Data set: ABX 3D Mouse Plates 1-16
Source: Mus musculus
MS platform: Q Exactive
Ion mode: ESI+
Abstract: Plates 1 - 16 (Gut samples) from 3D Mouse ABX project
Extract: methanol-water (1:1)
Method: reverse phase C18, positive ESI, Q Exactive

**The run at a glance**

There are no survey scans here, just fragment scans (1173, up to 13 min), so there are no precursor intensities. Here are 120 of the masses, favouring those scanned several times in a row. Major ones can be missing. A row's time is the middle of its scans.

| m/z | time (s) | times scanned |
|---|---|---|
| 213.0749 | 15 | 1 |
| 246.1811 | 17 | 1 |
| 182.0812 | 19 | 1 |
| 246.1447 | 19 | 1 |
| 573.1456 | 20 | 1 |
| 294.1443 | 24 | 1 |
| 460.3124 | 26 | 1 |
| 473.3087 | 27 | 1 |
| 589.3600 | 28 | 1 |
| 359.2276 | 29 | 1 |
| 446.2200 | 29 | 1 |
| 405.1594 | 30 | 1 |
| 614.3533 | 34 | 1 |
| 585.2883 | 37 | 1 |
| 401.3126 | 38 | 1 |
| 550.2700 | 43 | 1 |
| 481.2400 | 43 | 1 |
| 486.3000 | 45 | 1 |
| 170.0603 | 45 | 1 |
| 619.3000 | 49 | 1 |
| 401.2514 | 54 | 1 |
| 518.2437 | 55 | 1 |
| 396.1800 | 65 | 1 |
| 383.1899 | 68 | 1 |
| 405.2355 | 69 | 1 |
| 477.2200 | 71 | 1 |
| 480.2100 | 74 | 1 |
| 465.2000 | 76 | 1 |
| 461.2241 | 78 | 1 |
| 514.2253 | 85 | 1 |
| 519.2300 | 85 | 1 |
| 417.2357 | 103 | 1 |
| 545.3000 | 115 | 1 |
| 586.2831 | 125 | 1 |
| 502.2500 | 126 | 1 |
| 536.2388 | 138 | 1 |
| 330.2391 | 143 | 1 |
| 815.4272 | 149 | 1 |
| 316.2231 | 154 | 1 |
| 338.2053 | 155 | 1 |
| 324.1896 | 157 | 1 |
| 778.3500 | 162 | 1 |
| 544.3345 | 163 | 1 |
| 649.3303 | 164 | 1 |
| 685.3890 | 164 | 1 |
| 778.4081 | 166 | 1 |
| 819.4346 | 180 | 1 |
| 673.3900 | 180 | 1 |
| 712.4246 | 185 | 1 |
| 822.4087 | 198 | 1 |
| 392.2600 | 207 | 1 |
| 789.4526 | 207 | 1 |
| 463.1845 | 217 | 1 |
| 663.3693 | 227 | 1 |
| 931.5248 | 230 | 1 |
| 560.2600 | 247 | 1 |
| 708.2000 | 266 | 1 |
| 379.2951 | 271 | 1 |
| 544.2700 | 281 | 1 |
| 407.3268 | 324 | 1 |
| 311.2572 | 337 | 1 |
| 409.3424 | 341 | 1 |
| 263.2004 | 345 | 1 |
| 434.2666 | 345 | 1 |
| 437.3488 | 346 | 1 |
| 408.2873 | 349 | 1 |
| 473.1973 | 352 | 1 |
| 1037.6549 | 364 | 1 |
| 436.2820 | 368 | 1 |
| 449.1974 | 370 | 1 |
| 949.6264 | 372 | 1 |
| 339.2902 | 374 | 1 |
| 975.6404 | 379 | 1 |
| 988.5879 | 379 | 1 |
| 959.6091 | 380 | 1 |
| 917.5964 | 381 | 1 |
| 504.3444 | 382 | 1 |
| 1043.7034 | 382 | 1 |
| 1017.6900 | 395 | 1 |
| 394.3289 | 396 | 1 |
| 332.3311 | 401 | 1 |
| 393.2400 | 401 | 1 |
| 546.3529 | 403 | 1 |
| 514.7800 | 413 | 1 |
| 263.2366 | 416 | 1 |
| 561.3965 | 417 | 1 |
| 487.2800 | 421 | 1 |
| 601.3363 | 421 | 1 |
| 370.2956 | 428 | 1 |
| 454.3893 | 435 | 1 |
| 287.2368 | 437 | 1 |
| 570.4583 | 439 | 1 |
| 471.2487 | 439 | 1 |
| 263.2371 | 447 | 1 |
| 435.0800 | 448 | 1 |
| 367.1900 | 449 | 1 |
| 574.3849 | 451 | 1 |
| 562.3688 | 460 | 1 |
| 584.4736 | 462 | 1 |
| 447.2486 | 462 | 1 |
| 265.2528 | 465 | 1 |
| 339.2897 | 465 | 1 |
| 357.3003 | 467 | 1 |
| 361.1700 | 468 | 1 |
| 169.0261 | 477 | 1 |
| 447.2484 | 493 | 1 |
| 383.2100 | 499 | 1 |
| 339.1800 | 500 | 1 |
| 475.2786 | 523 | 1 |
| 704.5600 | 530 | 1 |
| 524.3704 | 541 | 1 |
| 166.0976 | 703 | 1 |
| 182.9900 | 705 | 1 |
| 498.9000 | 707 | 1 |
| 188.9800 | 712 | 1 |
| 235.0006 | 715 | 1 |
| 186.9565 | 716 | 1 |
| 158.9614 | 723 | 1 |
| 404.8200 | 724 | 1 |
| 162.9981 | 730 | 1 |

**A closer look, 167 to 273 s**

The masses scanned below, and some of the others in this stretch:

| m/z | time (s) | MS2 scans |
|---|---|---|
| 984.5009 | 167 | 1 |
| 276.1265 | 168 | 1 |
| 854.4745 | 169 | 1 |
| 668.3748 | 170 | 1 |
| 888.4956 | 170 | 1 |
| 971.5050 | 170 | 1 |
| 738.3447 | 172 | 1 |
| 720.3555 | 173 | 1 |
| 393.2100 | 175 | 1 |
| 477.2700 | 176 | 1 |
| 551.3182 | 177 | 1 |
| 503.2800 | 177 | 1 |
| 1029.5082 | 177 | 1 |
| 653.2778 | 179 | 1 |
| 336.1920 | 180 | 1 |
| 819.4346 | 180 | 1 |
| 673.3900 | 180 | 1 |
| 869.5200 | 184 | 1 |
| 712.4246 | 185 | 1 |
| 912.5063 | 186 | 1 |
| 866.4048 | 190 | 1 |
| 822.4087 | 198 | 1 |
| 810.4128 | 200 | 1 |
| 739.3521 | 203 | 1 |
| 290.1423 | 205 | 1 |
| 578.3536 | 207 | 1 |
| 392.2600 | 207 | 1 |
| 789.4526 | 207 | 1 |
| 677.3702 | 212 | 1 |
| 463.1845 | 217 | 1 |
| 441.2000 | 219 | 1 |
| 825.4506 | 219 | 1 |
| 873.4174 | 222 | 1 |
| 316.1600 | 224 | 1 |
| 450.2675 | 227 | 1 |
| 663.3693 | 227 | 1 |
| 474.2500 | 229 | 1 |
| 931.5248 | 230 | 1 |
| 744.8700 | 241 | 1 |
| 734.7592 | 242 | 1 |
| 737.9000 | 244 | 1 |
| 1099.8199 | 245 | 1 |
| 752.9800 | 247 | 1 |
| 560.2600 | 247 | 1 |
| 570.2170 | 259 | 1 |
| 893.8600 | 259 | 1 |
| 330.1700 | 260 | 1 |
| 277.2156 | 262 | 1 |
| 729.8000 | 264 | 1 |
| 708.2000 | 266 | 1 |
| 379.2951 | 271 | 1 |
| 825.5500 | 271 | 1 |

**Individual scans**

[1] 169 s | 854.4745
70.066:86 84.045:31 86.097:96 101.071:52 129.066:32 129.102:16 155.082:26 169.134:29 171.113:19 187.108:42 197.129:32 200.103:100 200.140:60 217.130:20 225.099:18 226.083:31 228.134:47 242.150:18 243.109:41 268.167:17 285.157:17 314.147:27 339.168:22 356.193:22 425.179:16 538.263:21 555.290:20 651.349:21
Likely formula C37H63N11O12 ([M+H]+, ion C37H64N11O12+).
Peak assignments: 268.167 C15H24O4+•; 243.109 C9H15N4O4+; 242.150 C11H20N3O3+; 228.134 C10H18N3O3+; 225.099 C9H13N4O3+; 217.130 C8H17N4O3+; 200.140 C9H18N3O2+; 200.103 C8H14N3O3+; 197.129 C10H17N2O2+; 187.108 C8H15N2O3+; 171.113 C8H15N2O2+; 169.134 C9H17N2O+; 155.082 C7H11N2O2+; 129.066 C5H9N2O2+; 101.071 C4H9N2O+; 86.097 C5H12N+; 84.045 C4H6NO+; 70.066 C4H8N+

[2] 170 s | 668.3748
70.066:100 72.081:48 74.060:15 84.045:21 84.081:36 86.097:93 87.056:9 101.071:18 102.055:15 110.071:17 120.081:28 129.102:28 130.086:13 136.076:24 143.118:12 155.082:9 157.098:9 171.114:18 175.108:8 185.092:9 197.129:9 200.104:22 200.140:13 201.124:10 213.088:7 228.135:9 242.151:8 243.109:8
Low-mass fragments fit 157.098 C7H13N2O2+, 155.082 C7H11N2O2+, 143.118 C7H15N2O+, 136.076 C8H10NO+, 130.086 C6H12NO2+, 120.081 C8H10N+, 110.071 C5H8N3+, 102.055 C4H8NO2+, 101.071 C4H9N2O+, 87.056 C3H7N2O+, 86.097 C5H12N+, 84.081 C5H10N+, 84.045 C4H6NO+, 74.060 C3H8NO+, 72.081 C4H10N+, 70.066 C4H8N+. Commonly read as 136.076 (tyrosine immonium), 120.081 (phenylalanine immonium), 110.071 (histidine immonium), though other structures fit. No confident formula. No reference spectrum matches.

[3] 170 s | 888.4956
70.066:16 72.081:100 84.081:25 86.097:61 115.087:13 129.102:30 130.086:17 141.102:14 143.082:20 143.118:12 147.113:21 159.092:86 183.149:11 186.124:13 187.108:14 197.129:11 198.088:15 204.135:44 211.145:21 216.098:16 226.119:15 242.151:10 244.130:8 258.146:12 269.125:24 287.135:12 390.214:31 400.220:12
Ion formula probably C41H66N11O11+.
Peak assignments: 242.151 C11H20N3O3+; 226.119 C10H16N3O3+; 216.098 C8H14N3O4+; 211.145 C11H19N2O2+; 204.135 C8H18N3O3+; 198.088 C8H12N3O3+; 197.129 C10H17N2O2+; 187.108 C8H15N2O3+; 186.124 C8H16N3O2+; 183.149 C10H19N2O+; 159.092 C10H11N2+; 147.113 C6H15N2O2+; 143.118 C7H15N2O+; 143.082 C6H11N2O2+; 141.102 C7H13N2O+; 130.086 C6H12NO2+; 115.087 C5H11N2O+; 86.097 C5H12N+; 84.081 C5H10N+; 72.081 C4H10N+; 70.066 C4H8N+

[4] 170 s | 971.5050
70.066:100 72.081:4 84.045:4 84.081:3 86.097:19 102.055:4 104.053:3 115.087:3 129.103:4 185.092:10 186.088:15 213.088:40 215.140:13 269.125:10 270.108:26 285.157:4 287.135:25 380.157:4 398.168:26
Low-mass fragments fit 86.097 C5H12N+, 70.066 C4H8N+. Commonly read as 86.097 (leucine or isoleucine immonium), 70.066 (proline immonium), though other structures fit. No confident formula. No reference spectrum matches.

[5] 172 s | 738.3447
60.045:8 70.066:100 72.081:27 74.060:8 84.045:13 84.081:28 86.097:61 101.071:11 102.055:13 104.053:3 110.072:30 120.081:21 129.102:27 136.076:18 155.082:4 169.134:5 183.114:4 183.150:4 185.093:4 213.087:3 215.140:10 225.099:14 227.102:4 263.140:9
Low-mass fragments fit 136.076 C8H10NO+, 120.081 C8H10N+, 110.072 C5H8N3+, 102.055 C4H8NO2+, 101.071 C4H9N2O+, 86.097 C5H12N+, 84.081 C5H10N+, 84.045 C4H6NO+, 74.060 C3H8NO+, 72.081 C4H10N+, 70.066 C4H8N+, 60.045 C2H6NO+. Commonly read as 136.076 (tyrosine immonium), 120.081 (phenylalanine immonium), 110.072 (histidine immonium), though other structures fit. No confident formula. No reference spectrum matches.

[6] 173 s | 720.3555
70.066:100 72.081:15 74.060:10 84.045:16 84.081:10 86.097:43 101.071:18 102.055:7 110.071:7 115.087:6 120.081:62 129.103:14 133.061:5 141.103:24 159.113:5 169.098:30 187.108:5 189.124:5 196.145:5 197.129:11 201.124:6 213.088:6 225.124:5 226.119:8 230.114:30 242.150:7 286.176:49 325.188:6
Low-mass fragments fit 169.098 C8H13N2O2+, 141.103 C7H13N2O+, 120.081 C8H10N+, 115.087 C5H11N2O+, 110.071 C5H8N3+, 102.055 C4H8NO2+, 101.071 C4H9N2O+, 86.097 C5H12N+, 84.081 C5H10N+, 84.045 C4H6NO+, 74.060 C3H8NO+, 72.081 C4H10N+, 70.066 C4H8N+. Commonly read as 120.081 (phenylalanine immonium), 86.097 (leucine or isoleucine immonium), 84.045 (glutamate or glutamine fragment), though other structures fit. No confident formula. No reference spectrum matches.

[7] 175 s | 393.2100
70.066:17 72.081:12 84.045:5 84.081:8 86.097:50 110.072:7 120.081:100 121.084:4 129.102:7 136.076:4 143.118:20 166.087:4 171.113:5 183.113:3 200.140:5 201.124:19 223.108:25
Ion formula probably C17H30N4NaO5+. This ion alone may not settle the call.
Peak assignments: 223.108 C11H15N2O3+; 201.124 C9H17N2O3+; 200.140 C9H18N3O2+; 171.113 C8H15N2O2+; 143.118 C7H15N2O+; 136.076 C8H10NO+; 120.081 C8H10N+; 110.072 C5H8N3+; 86.097 C5H12N+; 84.081 C5H10N+; 84.045 C4H6NO+; 72.081 C4H10N+; 70.066 C4H8N+

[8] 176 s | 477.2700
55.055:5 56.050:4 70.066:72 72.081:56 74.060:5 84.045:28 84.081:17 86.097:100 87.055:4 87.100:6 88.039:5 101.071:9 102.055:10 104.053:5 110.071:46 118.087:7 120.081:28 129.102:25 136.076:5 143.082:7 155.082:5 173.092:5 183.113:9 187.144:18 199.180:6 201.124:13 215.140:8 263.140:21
Ion formula probably C22H38N4NaO6+. This ion alone may not settle the call.
Peak assignments: 263.140 C14H19N2O3+; 215.140 C10H19N2O3+; 201.124 C9H17N2O3+; 199.180 C11H23N2O+; 187.144 C9H19N2O2+; 183.113 C9H15N2O2+; 173.092 C7H13N2O3+; 155.082 C7H11N2O2+; 143.082 C6H11N2O2+; 136.076 C8H10NO+; 120.081 C8H10N+; 118.087 C5H12NO2+; 110.071 C5H8N3+; 102.055 C4H8NO2+; 101.071 C4H9N2O+; 88.039 C3H6NO2+; 86.097 C5H12N+; 84.081 C5H10N+; 84.045 C4H6NO+; 74.060 C3H8NO+; 72.081 C4H10N+; 70.066 C4H8N+; 56.050 C3H6N+; 55.055 C4H7+

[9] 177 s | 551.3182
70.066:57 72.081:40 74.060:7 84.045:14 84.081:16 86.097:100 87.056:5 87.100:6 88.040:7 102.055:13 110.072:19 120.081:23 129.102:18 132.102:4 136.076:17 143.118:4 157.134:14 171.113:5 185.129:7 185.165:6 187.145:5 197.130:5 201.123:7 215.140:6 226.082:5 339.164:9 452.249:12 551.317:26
Low-mass fragments fit 157.134 C8H17N2O+, 136.076 C8H10NO+, 120.081 C8H10N+, 110.072 C5H8N3+, 102.055 C4H8NO2+, 88.040 C3H6NO2+, 86.097 C5H12N+, 84.081 C5H10N+, 84.045 C4H6NO+, 74.060 C3H8NO+, 72.081 C4H10N+, 70.066 C4H8N+. Commonly read as 136.076 (tyrosine immonium), 120.081 (phenylalanine immonium), 110.072 (histidine immonium), though other structures fit. Formula candidates: C25H47N2O11+ 0.48. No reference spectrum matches.

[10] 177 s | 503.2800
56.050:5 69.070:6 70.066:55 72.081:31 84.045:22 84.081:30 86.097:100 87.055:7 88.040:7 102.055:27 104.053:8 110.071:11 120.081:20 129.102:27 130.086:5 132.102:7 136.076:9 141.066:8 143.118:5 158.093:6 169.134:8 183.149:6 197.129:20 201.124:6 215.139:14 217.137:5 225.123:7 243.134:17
Low-mass fragments fit 169.134 C9H17N2O+, 158.093 C6H12N3O2+, 141.066 C6H9N2O2+, 136.076 C8H10NO+, 132.102 C6H14NO2+, 120.081 C8H10N+, 110.071 C5H8N3+, 102.055 C4H8NO2+, 88.040 C3H6NO2+, 87.055 C3H7N2O+, 86.097 C5H12N+, 84.081 C5H10N+, 84.045 C4H6NO+, 72.081 C4H10N+, 70.066 C4H8N+, 69.070 C5H9+, 56.050 C3H6N+. Commonly read as 120.081 (phenylalanine immonium), 86.097 (leucine or isoleucine immonium), 84.081 (lysine or pipecolate immonium), though other structures fit. Formula candidates: C25H39N6O3S+ 0.13. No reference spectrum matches.

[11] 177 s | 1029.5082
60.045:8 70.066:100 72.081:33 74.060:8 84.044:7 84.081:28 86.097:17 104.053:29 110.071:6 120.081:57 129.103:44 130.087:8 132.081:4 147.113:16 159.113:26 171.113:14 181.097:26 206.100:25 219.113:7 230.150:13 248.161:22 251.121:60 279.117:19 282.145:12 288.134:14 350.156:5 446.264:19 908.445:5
Ion formula probably C48H73N10O13S+.
Peak assignments: 248.161 C10H22N3O4+; 230.150 C10H20N3O3+; 171.113 C8H15N2O2+; 159.113 C7H15N2O2+; 147.113 C6H15N2O2+; 132.081 C9H10N+; 130.087 C6H12NO2+; 120.081 C8H10N+; 110.071 C5H8N3+; 104.053 C4H10NS+; 86.097 C5H12N+; 84.081 C5H10N+; 84.044 C4H6NO+; 74.060 C3H8NO+; 72.081 C4H10N+; 70.066 C4H8N+; 60.045 C2H6NO+
Possible structures for C48H72N10O13S [M+H]+ (probability): CSCCC(N)C(=O)NC(Cc1ccccc1)C(=O)NC(C)C(=O)NC(CO)C(=O)NC(Cc1ccccc1)C(=O)N1CCCC1C(=O)NC(C(=O)NC(C(=O)NC(CCCCN)C(=O)O)C(C)O)C(C)O (in silico) 0.12; none of these 0.88

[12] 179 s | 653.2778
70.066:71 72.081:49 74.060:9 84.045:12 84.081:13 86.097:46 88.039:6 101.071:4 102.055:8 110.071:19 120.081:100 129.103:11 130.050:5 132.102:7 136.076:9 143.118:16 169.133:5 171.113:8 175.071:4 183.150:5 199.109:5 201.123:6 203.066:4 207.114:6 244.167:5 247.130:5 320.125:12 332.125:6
Ion formula probably C28H41N6O12+.
Peak assignments: 332.125 C16H18N3O5+; 320.125 C15H18N3O5+; 207.114 C11H15N2O2+; 203.066 C7H11N2O5+; 201.123 C9H17N2O3+; 199.109 C9H15N2O3+; 183.150 C10H19N2O+; 175.071 C6H11N2O4+; 171.113 C8H15N2O2+; 169.133 C9H17N2O+; 143.118 C7H15N2O+; 136.076 C8H10NO+; 132.102 C6H14NO2+; 130.050 C5H8NO3+; 120.081 C8H10N+; 110.071 C5H8N3+; 102.055 C4H8NO2+; 101.071 C4H9N2O+; 88.039 C3H6NO2+; 86.097 C5H12N+; 84.081 C5H10N+; 84.045 C4H6NO+; 74.060 C3H8NO+; 72.081 C4H10N+; 70.066 C4H8N+

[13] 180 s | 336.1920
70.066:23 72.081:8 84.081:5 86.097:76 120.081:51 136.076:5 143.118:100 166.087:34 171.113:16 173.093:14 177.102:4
Likely formula C17H25N3O4 ([M+H]+, ion C17H26N3O4+).
Peak assignments: 177.102 C10H13N2O+; 173.093 C7H13N2O3+; 171.113 C8H15N2O2+; 166.087 C9H12NO2+; 143.118 C7H15N2O+; 136.076 C8H10NO+; 120.081 C8H10N+; 86.097 C5H12N+; 84.081 C5H10N+; 72.081 C4H10N+; 70.066 C4H8N+
Possible structures for C17H25N3O4 [M+H]+ (probability): Gly-Ile-Phe, CCC(C)C(NC(=O)CN)C(=O)NC(Cc1ccccc1)C(=O)O 0.22; Gly-Leu-Phe, CC(C)CC(NC(=O)CN)C(=O)NC(Cc1ccccc1)C(=O)O 0.19; none of these 0.59

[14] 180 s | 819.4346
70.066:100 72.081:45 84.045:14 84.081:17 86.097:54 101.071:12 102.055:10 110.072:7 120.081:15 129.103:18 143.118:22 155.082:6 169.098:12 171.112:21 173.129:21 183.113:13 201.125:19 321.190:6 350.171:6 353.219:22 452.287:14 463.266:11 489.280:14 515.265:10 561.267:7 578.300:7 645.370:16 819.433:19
Likely formula C35H60N10O11 ([M+Na]+, ion C35H60N10NaO11+). This ion alone may not settle the call.
Peak assignments: 819.433 precursor; 183.113 C9H15N2O2+; 173.129 C8H17N2O2+; 171.112 C8H15N2O2+; 169.098 C8H13N2O2+; 155.082 C7H11N2O2+; 143.118 C7H15N2O+; 120.081 C8H10N+; 110.072 C5H8N3+; 102.055 C4H8NO2+; 101.071 C4H9N2O+; 86.097 C5H12N+; 84.081 C5H10N+; 84.045 C4H6NO+; 72.081 C4H10N+; 70.066 C4H8N+

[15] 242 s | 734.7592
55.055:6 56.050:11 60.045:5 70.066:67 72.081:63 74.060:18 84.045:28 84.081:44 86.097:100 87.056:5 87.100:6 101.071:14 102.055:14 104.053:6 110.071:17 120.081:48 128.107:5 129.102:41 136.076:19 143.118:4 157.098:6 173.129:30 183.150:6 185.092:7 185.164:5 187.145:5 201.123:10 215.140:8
Low-mass fragments fit 173.129 C8H17N2O2+, 157.098 C7H13N2O2+, 136.076 C8H10NO+, 120.081 C8H10N+, 110.071 C5H8N3+, 102.055 C4H8NO2+, 101.071 C4H9N2O+, 87.056 C3H7N2O+, 86.097 C5H12N+, 84.081 C5H10N+, 84.045 C4H6NO+, 74.060 C3H8NO+, 72.081 C4H10N+, 70.066 C4H8N+, 56.050 C3H6N+, 55.055 C4H7+. Commonly read as 136.076 (tyrosine immonium), 120.081 (phenylalanine immonium), 110.071 (histidine immonium), though other structures fit. No confident formula. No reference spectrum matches.

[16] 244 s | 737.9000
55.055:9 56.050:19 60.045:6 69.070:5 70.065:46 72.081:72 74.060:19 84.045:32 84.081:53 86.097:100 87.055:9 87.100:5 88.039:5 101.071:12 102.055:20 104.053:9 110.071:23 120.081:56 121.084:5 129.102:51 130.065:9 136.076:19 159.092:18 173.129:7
Low-mass fragments fit 173.129 C8H17N2O2+, 159.092 C10H11N2+, 136.076 C8H10NO+, 130.065 C9H8N+, 120.081 C8H10N+, 110.071 C5H8N3+, 102.055 C4H8NO2+, 101.071 C4H9N2O+, 87.055 C3H7N2O+, 86.097 C5H12N+, 84.081 C5H10N+, 84.045 C4H6NO+, 74.060 C3H8NO+, 72.081 C4H10N+, 70.065 C4H8N+, 69.070 C5H9+, 60.045 C2H6NO+, 56.050 C3H6N+, 55.055 C4H7+. Commonly read as 159.092 (tryptophan immonium), 136.076 (tyrosine immonium), 120.081 (phenylalanine immonium), though other structures fit. No confident formula. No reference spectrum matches.

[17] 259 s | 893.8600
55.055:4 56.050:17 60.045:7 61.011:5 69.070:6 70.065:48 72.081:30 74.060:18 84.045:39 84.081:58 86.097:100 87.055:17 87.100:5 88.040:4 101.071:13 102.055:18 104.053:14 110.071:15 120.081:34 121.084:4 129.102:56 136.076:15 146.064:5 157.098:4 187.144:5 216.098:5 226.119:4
Low-mass fragments fit 136.076 C8H10NO+, 120.081 C8H10N+, 110.071 C5H8N3+, 102.055 C4H8NO2+, 101.071 C4H9N2O+, 87.055 C3H7N2O+, 86.097 C5H12N+, 84.081 C5H10N+, 84.045 C4H6NO+, 74.060 C3H8NO+, 72.081 C4H10N+, 70.065 C4H8N+, 69.070 C5H9+, 60.045 C2H6NO+, 56.050 C3H6N+. Commonly read as 120.081 (phenylalanine immonium), 110.071 (histidine immonium), 86.097 (leucine or isoleucine immonium), though other structures fit. No confident formula. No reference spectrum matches.

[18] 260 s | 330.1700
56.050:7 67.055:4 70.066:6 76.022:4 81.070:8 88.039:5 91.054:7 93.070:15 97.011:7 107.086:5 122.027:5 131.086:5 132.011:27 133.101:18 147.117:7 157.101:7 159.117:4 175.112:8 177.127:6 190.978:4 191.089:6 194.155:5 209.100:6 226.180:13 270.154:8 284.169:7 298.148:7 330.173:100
Low-mass fragments fit 159.117 C12H15+, 157.101 C12H13+, 147.117 C11H15+, 133.101 C10H13+, 131.086 C10H11+, 107.086 C8H11+, 93.070 C7H9+, 91.054 C7H7+, 88.039 C3H6NO2+, 81.070 C6H9+, 70.066 C4H8N+, 67.055 C5H7+, 56.050 C3H6N+. Commonly read as 91.054 (benzyl or tropylium), 70.066 (proline immonium), though other structures fit. No confident formula. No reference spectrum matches.

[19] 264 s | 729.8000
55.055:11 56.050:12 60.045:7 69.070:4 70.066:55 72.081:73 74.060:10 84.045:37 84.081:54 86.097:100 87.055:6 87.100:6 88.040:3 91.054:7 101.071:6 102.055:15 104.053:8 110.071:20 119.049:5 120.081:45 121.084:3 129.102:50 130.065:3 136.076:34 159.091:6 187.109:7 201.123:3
Low-mass fragments fit 159.091 C10H11N2+, 136.076 C8H10NO+, 120.081 C8H10N+, 110.071 C5H8N3+, 102.055 C4H8NO2+, 101.071 C4H9N2O+, 91.054 C7H7+, 87.055 C3H7N2O+, 86.097 C5H12N+, 84.081 C5H10N+, 84.045 C4H6NO+, 74.060 C3H8NO+, 72.081 C4H10N+, 70.066 C4H8N+, 60.045 C2H6NO+, 56.050 C3H6N+, 55.055 C4H7+. Commonly read as 136.076 (tyrosine immonium), 120.081 (phenylalanine immonium), 110.071 (histidine immonium), though other structures fit. No confident formula. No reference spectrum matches.

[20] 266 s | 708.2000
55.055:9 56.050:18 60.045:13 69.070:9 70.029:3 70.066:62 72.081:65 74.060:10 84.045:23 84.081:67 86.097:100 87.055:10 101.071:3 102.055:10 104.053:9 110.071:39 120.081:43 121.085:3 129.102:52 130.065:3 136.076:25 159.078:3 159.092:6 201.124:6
Low-mass fragments fit 159.092 C10H11N2+, 136.076 C8H10NO+, 120.081 C8H10N+, 110.071 C5H8N3+, 102.055 C4H8NO2+, 87.055 C3H7N2O+, 86.097 C5H12N+, 84.081 C5H10N+, 84.045 C4H6NO+, 74.060 C3H8NO+, 72.081 C4H10N+, 70.066 C4H8N+, 69.070 C5H9+, 60.045 C2H6NO+, 56.050 C3H6N+, 55.055 C4H7+. Commonly read as 136.076 (tyrosine immonium), 120.081 (phenylalanine immonium), 110.071 (histidine immonium), though other structures fit. No confident formula. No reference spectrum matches.

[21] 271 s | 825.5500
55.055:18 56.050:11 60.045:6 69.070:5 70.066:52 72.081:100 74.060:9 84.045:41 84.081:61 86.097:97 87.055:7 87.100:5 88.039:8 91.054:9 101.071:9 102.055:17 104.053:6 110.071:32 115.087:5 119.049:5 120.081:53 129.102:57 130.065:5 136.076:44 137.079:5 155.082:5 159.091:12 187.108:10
Low-mass fragments fit 159.091 C10H11N2+, 136.076 C8H10NO+, 120.081 C8H10N+, 110.071 C5H8N3+, 102.055 C4H8NO2+, 101.071 C4H9N2O+, 91.054 C7H7+, 88.039 C3H6NO2+, 87.055 C3H7N2O+, 86.097 C5H12N+, 84.081 C5H10N+, 84.045 C4H6NO+, 74.060 C3H8NO+, 72.081 C4H10N+, 70.066 C4H8N+, 60.045 C2H6NO+, 56.050 C3H6N+, 55.055 C4H7+. Commonly read as 136.076 (tyrosine immonium), 120.081 (phenylalanine immonium), 110.071 (histidine immonium), though other structures fit. No confident formula. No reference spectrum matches.

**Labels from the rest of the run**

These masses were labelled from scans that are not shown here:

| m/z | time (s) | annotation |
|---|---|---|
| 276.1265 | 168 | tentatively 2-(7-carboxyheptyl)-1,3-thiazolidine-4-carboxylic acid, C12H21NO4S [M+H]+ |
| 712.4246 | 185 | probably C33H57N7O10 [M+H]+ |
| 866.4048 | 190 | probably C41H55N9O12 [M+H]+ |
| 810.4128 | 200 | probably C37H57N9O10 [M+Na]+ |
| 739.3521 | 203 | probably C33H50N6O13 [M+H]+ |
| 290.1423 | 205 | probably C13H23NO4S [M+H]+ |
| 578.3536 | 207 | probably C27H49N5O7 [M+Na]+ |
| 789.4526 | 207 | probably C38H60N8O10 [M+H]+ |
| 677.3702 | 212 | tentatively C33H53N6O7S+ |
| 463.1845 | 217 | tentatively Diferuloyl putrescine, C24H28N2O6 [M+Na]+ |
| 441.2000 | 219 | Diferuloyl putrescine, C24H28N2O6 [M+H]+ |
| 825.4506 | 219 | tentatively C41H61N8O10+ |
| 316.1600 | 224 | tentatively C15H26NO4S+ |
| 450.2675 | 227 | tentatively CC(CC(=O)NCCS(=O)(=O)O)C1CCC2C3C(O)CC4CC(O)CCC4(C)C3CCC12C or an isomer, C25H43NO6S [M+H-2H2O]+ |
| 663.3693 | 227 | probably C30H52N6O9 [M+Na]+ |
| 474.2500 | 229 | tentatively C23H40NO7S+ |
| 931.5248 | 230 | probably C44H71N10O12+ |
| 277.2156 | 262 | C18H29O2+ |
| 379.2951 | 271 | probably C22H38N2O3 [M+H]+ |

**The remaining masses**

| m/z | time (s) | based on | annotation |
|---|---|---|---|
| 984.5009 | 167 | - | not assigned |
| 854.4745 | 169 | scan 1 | probably C37H63N11O12 [M+H]+ |
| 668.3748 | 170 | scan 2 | not assigned |
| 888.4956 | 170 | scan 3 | tentatively C41H66N11O11+ |
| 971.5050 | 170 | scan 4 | not assigned |
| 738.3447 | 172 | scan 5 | not assigned |
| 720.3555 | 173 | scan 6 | not assigned |
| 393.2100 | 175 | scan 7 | tentatively C17H30N4NaO5+ |
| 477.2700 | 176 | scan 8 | tentatively C22H38N4NaO6+ |
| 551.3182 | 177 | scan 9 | not assigned |
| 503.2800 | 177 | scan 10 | not assigned |
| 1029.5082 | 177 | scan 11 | tentatively C48H73N10O13S+ |
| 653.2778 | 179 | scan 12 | tentatively C28H41N6O12+ |
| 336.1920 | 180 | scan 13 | probably C17H25N3O4 [M+H]+ |
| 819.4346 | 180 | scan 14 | probably C35H60N10O11 [M+Na]+ |
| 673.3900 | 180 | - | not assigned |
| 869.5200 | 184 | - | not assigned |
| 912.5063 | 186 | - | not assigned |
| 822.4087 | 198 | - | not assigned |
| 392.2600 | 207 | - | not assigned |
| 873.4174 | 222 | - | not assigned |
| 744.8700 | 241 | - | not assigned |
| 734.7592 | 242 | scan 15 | not assigned |
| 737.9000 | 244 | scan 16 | not assigned |
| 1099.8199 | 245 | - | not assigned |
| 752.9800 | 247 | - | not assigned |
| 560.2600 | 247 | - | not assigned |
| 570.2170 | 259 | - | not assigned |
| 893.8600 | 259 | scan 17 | not assigned |
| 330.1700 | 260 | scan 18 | not assigned |
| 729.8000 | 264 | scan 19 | not assigned |
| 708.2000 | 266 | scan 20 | not assigned |
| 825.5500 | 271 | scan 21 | not assigned |